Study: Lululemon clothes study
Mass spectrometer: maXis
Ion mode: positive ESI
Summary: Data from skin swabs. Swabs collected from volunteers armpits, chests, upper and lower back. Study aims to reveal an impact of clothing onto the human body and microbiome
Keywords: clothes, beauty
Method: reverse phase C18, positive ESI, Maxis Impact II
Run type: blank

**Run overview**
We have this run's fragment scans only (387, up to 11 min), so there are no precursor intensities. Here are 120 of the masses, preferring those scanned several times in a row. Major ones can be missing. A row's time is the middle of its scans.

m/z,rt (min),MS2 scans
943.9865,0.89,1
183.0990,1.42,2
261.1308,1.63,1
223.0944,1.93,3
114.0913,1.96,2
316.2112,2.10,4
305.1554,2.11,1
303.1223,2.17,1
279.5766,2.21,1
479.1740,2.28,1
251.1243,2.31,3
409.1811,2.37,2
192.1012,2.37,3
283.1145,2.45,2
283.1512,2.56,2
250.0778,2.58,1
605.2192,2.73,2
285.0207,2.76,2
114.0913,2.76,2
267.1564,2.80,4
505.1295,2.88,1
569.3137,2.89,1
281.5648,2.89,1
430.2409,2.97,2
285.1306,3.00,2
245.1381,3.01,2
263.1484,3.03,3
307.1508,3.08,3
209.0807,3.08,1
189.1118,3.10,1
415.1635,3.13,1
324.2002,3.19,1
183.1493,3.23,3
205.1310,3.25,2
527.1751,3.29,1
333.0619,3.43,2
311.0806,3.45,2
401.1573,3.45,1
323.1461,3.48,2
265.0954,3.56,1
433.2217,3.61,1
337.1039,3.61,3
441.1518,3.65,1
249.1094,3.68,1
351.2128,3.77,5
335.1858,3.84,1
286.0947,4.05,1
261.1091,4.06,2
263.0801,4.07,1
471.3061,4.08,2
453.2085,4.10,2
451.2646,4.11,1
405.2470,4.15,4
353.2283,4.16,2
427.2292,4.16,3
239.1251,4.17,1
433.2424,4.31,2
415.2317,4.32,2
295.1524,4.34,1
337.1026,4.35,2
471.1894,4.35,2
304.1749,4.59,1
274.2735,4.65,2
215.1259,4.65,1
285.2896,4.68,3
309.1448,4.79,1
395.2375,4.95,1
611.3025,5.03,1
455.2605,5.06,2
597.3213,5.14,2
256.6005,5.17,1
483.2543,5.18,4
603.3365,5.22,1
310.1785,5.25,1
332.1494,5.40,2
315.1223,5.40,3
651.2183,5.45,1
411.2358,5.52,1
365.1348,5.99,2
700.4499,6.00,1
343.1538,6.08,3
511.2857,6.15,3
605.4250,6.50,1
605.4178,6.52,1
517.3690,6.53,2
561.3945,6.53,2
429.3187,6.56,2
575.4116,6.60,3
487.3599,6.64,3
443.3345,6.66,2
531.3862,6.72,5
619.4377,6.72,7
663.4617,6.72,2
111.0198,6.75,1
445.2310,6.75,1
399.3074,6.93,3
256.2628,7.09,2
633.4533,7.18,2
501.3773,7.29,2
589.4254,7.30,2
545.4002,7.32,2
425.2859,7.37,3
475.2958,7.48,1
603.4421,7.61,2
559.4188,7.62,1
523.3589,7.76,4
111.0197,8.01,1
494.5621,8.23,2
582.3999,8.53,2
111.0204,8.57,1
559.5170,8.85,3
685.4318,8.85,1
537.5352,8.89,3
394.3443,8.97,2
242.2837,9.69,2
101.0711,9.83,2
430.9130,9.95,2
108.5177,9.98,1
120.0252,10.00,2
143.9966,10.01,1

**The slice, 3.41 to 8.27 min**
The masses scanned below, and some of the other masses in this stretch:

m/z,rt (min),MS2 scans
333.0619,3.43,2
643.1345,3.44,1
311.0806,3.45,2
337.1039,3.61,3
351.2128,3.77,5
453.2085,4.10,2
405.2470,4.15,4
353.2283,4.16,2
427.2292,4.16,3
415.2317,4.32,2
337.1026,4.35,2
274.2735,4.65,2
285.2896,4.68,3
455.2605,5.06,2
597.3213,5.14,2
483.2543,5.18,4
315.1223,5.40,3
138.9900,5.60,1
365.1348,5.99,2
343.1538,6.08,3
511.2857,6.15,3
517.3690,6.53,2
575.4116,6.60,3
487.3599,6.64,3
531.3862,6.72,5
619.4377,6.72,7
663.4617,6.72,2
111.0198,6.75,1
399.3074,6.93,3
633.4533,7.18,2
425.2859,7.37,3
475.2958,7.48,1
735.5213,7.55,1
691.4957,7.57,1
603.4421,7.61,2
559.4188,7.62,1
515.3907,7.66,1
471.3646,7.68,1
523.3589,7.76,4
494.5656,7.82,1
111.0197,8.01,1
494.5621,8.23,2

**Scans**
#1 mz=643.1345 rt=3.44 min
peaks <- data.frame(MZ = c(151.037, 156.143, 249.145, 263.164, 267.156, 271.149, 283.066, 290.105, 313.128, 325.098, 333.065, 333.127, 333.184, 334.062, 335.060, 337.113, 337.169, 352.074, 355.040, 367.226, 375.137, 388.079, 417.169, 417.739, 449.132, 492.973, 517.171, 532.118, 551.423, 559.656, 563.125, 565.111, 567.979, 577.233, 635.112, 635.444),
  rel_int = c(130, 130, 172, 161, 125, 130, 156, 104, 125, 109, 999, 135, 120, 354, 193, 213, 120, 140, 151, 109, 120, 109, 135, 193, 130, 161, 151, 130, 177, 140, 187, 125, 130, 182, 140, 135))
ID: Ion formula C24H28N8NaO8S2+; adduct and structure open. A better scan would help confirm this. Confidence 0.94.

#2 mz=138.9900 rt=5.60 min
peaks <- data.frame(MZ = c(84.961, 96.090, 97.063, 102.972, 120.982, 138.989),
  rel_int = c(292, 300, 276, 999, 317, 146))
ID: Likely inorganic or metal-containing ion. Confidence 0.80.

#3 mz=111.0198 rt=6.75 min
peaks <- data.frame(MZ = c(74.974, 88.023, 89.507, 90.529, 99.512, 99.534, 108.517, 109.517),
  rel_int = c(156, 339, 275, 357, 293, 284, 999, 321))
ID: Best ion formula, uncertain: C2H8O3P+. A better scan would help confirm this. Much of the strong signal is not assigned to this ion.

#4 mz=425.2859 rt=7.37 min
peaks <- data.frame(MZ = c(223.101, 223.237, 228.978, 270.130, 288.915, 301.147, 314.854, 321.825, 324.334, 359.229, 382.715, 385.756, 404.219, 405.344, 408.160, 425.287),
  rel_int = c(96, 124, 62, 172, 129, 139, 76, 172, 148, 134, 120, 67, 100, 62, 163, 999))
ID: Best ion formula, uncertain: C22H42NaO6+. This ion alone may not settle the call. Much of the strong signal is not assigned to this ion.

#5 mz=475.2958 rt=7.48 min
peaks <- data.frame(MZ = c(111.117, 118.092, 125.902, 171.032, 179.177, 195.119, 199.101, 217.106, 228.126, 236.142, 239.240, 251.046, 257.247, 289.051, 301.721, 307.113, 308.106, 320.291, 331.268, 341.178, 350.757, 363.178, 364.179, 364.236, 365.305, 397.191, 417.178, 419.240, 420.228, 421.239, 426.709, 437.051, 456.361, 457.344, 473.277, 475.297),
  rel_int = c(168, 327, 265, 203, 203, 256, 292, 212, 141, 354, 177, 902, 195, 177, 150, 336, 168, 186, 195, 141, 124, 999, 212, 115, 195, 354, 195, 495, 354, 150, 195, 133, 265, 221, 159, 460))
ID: Fragments: 419.240 C24H36O4P+, 251.046 C12H12O4P+, 239.240 C16H31O+, 195.119 C15H15+. Best ion formula, uncertain: C28H44O4P+. Much of the strong signal is not assigned to this ion.

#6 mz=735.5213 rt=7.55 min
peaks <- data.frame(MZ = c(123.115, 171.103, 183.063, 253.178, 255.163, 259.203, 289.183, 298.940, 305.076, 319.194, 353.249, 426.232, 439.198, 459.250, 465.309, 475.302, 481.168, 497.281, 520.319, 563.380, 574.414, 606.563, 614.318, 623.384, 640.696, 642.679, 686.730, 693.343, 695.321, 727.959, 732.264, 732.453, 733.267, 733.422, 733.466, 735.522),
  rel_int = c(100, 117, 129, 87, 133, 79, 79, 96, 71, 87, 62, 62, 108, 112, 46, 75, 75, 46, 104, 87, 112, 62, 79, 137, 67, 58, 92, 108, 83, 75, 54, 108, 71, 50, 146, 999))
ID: Best ion formula, uncertain: C37H76NaO12+. This ion alone may not settle the call.

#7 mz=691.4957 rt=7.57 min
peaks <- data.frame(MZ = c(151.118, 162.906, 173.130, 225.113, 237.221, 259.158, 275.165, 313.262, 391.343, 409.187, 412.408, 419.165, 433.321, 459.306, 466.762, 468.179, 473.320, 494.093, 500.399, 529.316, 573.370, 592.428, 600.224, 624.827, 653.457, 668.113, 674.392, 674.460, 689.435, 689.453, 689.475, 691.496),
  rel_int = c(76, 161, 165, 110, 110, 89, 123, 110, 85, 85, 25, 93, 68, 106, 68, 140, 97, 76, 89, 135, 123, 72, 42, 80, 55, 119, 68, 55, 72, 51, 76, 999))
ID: Best ion formula, uncertain: C35H72NaO11+. This ion alone may not settle the call.

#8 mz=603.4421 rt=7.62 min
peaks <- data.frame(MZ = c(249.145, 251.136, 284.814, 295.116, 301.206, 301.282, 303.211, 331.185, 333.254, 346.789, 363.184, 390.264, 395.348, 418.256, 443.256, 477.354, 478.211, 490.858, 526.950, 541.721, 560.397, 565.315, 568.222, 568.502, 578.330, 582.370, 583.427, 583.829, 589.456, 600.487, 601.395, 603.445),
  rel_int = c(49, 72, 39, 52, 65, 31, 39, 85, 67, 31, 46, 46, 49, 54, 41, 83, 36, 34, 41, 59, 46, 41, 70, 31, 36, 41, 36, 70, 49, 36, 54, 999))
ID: Ion formula C31H64NaO9+; adduct and structure open. This ion alone may not settle the call.

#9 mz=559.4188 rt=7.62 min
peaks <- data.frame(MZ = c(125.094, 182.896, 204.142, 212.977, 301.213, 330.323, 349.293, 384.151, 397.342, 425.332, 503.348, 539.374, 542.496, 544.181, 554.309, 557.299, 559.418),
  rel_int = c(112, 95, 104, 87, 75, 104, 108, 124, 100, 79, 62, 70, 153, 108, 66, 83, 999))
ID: Ion formula C29H60NaO8+; adduct and structure open. This ion alone may not settle the call.

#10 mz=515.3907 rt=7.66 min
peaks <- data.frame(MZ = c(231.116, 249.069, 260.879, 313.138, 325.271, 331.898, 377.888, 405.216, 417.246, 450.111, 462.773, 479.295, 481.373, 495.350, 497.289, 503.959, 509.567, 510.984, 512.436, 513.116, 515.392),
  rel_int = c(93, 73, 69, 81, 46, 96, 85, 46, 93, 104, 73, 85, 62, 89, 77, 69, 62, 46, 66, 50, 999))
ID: Ion formula C27H56NaO7+; adduct and structure open. This ion alone may not settle the call.

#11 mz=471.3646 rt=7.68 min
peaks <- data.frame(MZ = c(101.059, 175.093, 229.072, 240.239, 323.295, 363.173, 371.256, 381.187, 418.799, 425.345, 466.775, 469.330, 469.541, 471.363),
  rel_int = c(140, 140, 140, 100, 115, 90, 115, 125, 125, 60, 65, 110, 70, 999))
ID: Ion formula C25H52NaO6+; adduct and structure open. This ion alone may not settle the call.

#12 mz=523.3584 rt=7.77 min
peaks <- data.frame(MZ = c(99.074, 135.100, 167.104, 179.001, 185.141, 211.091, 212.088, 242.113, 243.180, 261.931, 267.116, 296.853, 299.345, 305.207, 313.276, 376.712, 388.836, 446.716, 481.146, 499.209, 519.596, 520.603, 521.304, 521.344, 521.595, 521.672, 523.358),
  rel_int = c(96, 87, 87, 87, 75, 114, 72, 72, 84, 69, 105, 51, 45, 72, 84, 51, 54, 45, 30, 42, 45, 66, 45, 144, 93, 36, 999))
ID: Best ion formula, uncertain: C28H52NaO7+. This ion alone may not settle the call.

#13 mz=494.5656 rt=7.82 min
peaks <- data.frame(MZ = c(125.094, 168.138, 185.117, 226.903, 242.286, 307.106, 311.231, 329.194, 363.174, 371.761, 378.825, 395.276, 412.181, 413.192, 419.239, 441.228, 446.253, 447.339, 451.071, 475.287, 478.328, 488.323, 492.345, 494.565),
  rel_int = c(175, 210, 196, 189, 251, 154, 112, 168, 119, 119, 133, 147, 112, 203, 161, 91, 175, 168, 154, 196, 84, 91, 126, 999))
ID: Best ion formula, uncertain: C34H72N+. Much of the strong signal is not assigned to this ion.

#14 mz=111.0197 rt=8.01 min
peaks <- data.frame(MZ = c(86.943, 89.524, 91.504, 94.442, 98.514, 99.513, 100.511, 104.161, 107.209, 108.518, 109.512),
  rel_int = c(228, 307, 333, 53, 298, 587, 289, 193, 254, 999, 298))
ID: Best ion formula, uncertain: C2H8O3P+. A better scan would help confirm this. Much of the strong signal is not assigned to this ion.

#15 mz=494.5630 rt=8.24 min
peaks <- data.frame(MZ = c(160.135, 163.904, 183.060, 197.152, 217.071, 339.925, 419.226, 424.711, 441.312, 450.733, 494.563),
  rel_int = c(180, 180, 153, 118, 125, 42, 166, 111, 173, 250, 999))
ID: Best ion formula, uncertain: C34H72N+. A better scan would help confirm this. Much of the strong signal is not assigned to this ion.

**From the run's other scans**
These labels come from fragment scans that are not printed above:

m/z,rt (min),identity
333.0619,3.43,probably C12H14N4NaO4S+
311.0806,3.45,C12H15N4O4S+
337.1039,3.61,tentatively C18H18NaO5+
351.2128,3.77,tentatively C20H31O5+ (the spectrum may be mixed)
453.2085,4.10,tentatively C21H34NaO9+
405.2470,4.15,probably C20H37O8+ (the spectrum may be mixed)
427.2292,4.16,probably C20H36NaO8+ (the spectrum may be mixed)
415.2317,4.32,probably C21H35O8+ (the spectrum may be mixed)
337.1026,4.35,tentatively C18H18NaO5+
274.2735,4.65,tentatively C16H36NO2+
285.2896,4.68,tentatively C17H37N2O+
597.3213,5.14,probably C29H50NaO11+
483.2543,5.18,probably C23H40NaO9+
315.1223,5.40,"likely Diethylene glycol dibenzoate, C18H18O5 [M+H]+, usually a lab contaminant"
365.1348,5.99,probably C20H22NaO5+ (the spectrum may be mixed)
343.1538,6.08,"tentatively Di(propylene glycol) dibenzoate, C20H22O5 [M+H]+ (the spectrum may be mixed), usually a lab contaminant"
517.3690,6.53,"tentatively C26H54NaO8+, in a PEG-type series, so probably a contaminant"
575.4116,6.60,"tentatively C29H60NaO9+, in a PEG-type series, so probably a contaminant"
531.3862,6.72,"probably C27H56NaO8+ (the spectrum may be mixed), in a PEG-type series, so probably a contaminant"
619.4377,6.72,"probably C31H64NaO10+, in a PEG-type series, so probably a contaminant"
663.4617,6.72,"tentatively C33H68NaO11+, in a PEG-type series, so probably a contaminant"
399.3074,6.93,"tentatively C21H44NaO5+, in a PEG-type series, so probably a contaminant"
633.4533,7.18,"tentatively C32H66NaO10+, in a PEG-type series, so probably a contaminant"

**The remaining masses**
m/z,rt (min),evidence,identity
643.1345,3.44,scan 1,probably C24H28N8NaO8S2+
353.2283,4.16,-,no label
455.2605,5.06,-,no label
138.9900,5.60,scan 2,probably an inorganic or metal-containing ion
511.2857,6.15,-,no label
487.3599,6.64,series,"probably a PEG-type polymer or detergent, in a series with steps of C2H4O"
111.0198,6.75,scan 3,tentatively C2H8O3P+ (the spectrum may be mixed)
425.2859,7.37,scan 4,tentatively C22H42NaO6+ (the spectrum may be mixed)
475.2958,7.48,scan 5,tentatively C28H44O4P+ (the spectrum may be mixed)
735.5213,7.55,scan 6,tentatively C37H76NaO12+
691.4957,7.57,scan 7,tentatively C35H72NaO11+
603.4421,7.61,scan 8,probably C31H64NaO9+
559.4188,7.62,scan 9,probably C29H60NaO8+
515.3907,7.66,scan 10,probably C27H56NaO7+
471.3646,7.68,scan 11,probably C25H52NaO6+
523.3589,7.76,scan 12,tentatively C28H52NaO7+
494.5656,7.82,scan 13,tentatively C34H72N+ (the spectrum may be mixed)
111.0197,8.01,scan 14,tentatively C2H8O3P+ (the spectrum may be mixed)
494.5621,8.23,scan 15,tentatively C34H72N+ (the spectrum may be mixed)